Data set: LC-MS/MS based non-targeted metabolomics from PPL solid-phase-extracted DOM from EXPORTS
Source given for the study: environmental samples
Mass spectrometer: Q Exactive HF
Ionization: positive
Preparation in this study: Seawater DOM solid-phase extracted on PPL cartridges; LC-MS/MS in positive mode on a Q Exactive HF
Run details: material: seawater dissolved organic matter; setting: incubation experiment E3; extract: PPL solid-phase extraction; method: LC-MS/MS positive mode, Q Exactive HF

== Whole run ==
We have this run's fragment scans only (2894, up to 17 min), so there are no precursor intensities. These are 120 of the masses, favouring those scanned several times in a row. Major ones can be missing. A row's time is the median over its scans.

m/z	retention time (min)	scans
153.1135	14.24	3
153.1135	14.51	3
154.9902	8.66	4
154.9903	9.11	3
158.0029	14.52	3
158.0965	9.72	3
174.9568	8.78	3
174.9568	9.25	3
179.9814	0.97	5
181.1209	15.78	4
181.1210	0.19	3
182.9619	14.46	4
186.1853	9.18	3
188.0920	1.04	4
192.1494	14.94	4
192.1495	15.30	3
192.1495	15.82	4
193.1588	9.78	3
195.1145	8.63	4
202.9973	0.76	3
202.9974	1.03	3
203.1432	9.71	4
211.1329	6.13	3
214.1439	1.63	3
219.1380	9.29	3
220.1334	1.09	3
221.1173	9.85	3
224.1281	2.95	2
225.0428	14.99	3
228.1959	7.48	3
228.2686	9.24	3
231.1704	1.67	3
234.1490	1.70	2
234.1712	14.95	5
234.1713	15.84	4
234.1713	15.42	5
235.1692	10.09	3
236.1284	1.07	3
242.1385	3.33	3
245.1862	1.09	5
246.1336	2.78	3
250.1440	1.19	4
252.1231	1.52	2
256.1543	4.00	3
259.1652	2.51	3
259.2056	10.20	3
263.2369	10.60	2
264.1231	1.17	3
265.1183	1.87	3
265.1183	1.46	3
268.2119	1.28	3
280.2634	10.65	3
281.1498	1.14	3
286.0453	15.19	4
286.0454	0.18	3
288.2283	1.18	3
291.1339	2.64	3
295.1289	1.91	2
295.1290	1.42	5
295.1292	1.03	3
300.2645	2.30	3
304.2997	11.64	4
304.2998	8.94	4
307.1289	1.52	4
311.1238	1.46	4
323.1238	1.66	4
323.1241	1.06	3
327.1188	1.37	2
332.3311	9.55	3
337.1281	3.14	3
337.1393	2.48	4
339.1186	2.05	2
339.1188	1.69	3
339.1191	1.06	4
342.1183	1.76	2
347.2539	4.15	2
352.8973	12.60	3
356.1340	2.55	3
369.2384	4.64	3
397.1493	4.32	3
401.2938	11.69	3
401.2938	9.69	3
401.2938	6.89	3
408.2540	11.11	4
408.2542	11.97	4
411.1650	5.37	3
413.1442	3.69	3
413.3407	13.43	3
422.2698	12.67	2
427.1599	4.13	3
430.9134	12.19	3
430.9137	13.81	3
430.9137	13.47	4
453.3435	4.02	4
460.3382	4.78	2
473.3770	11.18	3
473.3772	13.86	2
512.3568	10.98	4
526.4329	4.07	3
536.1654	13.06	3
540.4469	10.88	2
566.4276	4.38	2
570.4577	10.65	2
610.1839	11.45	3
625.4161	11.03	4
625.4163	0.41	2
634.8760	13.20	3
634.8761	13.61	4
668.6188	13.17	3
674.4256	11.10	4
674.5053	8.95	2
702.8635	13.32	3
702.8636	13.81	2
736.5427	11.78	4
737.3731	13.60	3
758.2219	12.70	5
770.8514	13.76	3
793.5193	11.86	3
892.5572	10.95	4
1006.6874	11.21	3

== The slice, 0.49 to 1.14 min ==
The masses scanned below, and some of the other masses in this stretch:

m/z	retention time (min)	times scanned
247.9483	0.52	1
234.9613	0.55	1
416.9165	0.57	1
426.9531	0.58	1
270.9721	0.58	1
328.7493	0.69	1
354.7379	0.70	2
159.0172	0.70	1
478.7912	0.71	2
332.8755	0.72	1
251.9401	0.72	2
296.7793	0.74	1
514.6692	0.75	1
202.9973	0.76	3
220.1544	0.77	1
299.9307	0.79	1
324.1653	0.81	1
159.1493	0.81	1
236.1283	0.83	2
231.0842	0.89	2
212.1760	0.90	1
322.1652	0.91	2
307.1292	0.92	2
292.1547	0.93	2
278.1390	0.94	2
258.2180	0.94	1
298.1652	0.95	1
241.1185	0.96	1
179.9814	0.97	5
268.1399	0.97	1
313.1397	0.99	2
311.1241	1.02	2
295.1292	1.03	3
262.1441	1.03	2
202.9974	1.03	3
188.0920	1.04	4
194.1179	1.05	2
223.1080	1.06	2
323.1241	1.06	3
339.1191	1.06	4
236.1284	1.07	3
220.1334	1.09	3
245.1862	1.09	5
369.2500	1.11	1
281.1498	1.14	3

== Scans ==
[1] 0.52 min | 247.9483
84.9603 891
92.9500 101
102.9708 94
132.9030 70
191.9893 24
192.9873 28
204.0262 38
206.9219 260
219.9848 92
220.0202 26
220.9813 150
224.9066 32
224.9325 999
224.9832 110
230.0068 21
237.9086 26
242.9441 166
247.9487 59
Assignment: Likely inorganic or metal-containing ion. Estimated probability 0.80.

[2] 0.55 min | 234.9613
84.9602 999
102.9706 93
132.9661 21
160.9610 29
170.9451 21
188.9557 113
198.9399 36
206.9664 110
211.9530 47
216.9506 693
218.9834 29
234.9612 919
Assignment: Likely inorganic or metal-containing ion. Estimated probability 0.80.

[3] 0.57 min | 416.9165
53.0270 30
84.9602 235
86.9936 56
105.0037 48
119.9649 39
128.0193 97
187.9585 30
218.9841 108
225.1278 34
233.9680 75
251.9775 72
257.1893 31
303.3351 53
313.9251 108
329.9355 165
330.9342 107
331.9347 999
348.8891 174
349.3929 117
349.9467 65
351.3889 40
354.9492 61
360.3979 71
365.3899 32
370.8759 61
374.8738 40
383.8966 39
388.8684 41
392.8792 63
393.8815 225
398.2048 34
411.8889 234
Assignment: Likely inorganic or metal-containing ion. Estimated probability 0.65.

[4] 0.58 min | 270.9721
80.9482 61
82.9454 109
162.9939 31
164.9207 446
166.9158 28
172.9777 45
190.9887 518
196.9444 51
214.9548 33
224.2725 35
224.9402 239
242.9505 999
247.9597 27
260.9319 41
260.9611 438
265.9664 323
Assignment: Likely inorganic or metal-containing ion. Estimated probability 0.80.

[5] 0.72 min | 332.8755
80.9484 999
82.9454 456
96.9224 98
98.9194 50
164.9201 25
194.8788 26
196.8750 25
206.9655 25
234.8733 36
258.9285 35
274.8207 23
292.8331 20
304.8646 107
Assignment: Likely inorganic or metal-containing ion. Estimated probability 0.65.

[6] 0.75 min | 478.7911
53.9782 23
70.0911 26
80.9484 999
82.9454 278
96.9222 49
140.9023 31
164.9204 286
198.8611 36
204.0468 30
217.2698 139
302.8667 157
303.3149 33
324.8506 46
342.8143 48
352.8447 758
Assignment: Likely inorganic or metal-containing ion. Estimated probability 0.80.

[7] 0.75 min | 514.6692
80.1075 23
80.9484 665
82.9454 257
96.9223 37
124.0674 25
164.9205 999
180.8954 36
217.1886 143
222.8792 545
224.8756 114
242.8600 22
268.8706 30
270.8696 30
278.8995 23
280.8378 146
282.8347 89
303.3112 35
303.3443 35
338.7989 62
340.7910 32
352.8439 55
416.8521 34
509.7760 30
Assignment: Likely inorganic or metal-containing ion. Estimated probability 0.65.

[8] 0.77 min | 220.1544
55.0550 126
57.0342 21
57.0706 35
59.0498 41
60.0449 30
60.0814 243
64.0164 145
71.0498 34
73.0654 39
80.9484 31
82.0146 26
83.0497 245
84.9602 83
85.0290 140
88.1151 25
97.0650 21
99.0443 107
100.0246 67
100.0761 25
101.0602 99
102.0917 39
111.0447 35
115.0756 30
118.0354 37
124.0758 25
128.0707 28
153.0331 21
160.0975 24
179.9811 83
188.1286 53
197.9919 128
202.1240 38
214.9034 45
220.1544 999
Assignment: The ion is C10H22NO4+. Estimated probability 0.94.
Chance of each structure for C10H22NO4 [M]+: 28% COC1OC(C)C(O)C([N+](C)(C)C)C1O; 4% COC1OC(C)C(O)C(O)C1[N+](C)(C)C (in silico); 68% something else
Peak assignments: 55.0550: C4H7+; 57.0342: C3H5O+; 57.0706: C4H9+; 59.0498: C3H7O+; 60.0449: C2H6NO+; 60.0814: C3H10N+; 71.0498: C4H7O+; 73.0654: C4H9O+; 83.0497: C5H7O+; 85.0290: C4H5O2+; 97.0650: C6H9O+; 99.0443: C5H7O2+; 100.0761: C5H10NO+; 101.0602: C5H9O2+; 102.0917: C5H12NO+; 111.0447: C6H7O2+; 115.0756: C6H11O2+; 124.0758: C7H10NO+; 160.0975: C7H14NO3+; 188.1286: C9H18NO3+; 220.1544: C10H22NO4+ (precursor)

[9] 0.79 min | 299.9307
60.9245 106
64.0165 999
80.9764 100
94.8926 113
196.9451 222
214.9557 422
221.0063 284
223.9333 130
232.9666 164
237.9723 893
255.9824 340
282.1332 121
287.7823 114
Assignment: Likely inorganic or metal-containing ion. Estimated probability 0.65.

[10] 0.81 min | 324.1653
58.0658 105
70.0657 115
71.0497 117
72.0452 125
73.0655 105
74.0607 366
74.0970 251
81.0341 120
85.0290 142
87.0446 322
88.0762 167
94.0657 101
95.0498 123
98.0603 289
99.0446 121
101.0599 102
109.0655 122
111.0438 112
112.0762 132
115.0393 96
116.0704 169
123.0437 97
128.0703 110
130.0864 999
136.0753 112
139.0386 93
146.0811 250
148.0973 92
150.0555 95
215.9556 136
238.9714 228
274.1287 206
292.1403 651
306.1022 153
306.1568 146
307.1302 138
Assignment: The ion is C13H26NO8+. Estimated probability 1.00.
Peak assignments: 58.0658: C3H8N+; 70.0657: C4H8N+; 71.0497: C4H7O+; 72.0452: C3H6NO+; 73.0655: C4H9O+; 74.0607: C3H8NO+; 74.0970: C4H12N+; 81.0341: C5H5O+; 85.0290: C4H5O2+; 87.0446: C4H7O2+; 88.0762: C4H10NO+; 94.0657: C6H8N+; 95.0498: C6H7O+; 98.0603: C5H8NO+; 99.0446: C5H7O2+; 101.0599: C5H9O2+; 109.0655: C7H9O+; 111.0438: C6H7O2+; 112.0762: C6H10NO+; 115.0393: C5H7O3+; 116.0704: C5H10NO2+; 123.0437: C7H7O2+; 128.0703: C6H10NO2+; 130.0864: C6H12NO2+; 136.0753: C8H10NO+; 139.0386: C7H7O3+; 146.0811: C6H12NO3+; 148.0973: C6H14NO3+; 150.0555: C8H8NO2+; 274.1287: C12H20NO6+; 292.1403: C12H22NO7+

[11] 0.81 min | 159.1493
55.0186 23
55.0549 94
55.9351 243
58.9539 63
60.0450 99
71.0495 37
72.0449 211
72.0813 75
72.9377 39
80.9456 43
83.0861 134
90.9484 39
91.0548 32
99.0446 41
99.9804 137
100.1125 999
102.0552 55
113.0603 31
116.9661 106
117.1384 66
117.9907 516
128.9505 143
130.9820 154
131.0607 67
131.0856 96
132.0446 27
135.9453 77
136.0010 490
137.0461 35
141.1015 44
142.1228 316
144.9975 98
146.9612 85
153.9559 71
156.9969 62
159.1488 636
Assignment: [M+H]+ of C8H18N2O; best candidate, uncertain: N-(6-aminohexyl)acetamide, CC(=O)NCCCCCCN.

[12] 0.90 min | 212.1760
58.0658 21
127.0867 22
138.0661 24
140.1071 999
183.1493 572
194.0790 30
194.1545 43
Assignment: Ion formula probably C11H22N3O+. This spectrum alone may not be enough to confirm it. Estimated probability 0.60.
Peak assignments: 140.1071: C8H14NO+; 183.1493: C10H19N2O+

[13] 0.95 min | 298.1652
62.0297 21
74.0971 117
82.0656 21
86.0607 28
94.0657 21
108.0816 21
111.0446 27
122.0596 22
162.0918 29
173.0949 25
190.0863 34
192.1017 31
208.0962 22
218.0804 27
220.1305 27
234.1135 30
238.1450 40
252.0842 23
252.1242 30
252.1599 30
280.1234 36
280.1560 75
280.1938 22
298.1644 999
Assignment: The ion is C15H24NO5+. Estimated probability 0.95.
Chance of each structure for C15H23NO5 [M+H]+: 17% CC1CCC2C(C)C(=O)N(O)C3OC4(C)CCC1C23OO4; 83% something else
Peak assignments: 74.0971: C4H12N+; 82.0656: C5H8N+; 86.0607: C4H8NO+; 94.0657: C6H8N+; 108.0816: C7H10N+; 111.0446: C6H7O2+; 122.0596: C7H8NO+; 162.0918: C10H12NO+; 192.1017: C11H14NO2+; 234.1135: C13H16NO3+; 238.1450: C13H20NO3+; 252.1242: C13H18NO4+; 252.1599: C14H22NO3+; 280.1560: C15H22NO4+; 298.1644: C15H24NO5+ (precursor)

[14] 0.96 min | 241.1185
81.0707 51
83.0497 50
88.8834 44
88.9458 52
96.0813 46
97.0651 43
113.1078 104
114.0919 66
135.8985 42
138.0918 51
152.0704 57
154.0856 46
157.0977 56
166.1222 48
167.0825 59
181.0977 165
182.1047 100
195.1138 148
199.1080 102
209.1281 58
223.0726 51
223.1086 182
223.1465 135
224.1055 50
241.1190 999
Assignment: The ion is C11H17N2O4+. Estimated probability 0.92.
Peak assignments: 81.0707: C6H9+; 83.0497: C5H7O+; 96.0813: C6H10N+; 97.0651: C6H9O+; 113.1078: C6H13N2+; 114.0919: C6H12NO+; 138.0918: C8H12NO+; 152.0704: C8H10NO2+; 157.0977: C7H13N2O2+; 166.1222: C10H16NO+; 167.0825: C8H11N2O2+; 181.0977: C9H13N2O2+; 182.1047: C9H14N2O2+•; 195.1138: C10H15N2O2+; 199.1080: C9H15N2O3+; 223.1086: C11H15N2O3+; 241.1190: C11H17N2O4+ (precursor)

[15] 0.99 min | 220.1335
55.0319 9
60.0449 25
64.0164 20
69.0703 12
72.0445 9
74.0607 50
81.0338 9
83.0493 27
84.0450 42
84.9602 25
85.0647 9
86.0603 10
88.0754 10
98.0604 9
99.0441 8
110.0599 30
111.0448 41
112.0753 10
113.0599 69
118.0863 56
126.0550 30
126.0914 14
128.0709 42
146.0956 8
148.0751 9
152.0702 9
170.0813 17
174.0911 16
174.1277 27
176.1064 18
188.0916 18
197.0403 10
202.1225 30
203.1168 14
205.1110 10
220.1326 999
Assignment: Ion formula probably C13H18NO2+. Estimated probability 0.82.
Peak assignments: 60.0449: C2H6NO+; 69.0703: C5H9+; 72.0445: C3H6NO+; 74.0607: C3H8NO+; 81.0338: C5H5O+; 83.0493: C5H7O+; 84.0450: C4H6NO+; 85.0647: C5H9O+; 86.0603: C4H8NO+; 88.0754: C4H10NO+; 98.0604: C5H8NO+; 99.0441: C5H7O2+; 110.0599: C6H8NO+; 111.0448: C6H7O2+; 112.0753: C6H10NO+; 113.0599: C6H9O2+; 118.0863: C5H12NO2+; 126.0550: C6H8NO2+; 126.0914: C7H12NO+; 128.0709: C6H10NO2+; 148.0751: C9H10NO+; 152.0702: C8H10NO2+; 174.0911: C11H12NO+; 174.1277: C12H16N+; 202.1225: C13H16NO+; 205.1110: C12H15NO2+•; 220.1326: C13H18NO2+ (precursor)

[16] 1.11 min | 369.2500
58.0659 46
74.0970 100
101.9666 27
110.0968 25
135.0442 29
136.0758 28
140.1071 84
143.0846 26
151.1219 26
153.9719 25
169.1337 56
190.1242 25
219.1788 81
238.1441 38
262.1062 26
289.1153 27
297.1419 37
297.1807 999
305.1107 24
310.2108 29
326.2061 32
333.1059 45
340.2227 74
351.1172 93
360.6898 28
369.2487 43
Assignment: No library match. No formula scored well. Low-mass fragments fit 169.1337 C9H17N2O+, 140.1071 C8H14NO+, 74.0970 C4H12N+.

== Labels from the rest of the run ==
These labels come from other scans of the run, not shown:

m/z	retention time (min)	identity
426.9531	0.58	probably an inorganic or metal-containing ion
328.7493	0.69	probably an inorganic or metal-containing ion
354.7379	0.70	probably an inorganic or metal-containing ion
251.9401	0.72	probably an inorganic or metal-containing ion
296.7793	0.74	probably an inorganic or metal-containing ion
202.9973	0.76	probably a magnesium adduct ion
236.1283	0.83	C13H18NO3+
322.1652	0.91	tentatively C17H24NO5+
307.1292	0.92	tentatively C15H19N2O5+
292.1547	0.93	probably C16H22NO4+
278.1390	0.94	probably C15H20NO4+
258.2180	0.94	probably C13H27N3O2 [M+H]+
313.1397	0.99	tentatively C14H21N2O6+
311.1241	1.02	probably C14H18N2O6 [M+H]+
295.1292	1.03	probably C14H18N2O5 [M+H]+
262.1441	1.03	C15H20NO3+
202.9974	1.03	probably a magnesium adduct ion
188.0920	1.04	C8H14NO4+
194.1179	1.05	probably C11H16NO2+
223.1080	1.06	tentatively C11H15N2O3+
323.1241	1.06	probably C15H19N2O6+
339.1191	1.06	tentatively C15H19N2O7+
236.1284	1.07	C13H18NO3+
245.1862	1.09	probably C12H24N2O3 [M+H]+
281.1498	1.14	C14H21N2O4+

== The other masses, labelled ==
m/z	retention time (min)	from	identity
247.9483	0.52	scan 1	probably an inorganic or metal-containing ion
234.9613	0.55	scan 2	probably an inorganic or metal-containing ion
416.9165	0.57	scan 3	probably an inorganic or metal-containing ion
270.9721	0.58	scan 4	probably an inorganic or metal-containing ion
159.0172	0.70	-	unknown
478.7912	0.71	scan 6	probably an inorganic or metal-containing ion
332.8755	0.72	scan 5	probably an inorganic or metal-containing ion
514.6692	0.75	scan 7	probably an inorganic or metal-containing ion
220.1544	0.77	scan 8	C10H22NO4+
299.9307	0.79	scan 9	probably an inorganic or metal-containing ion
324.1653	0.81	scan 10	C13H26NO8+
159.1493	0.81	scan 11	tentatively N-(6-aminohexyl)acetamide, C8H18N2O [M+H]+
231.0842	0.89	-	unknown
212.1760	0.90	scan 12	tentatively C11H22N3O+
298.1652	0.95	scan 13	C15H24NO5+
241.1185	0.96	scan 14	C11H17N2O4+
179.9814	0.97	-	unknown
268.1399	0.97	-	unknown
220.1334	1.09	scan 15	tentatively C13H18NO2+
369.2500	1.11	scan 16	unknown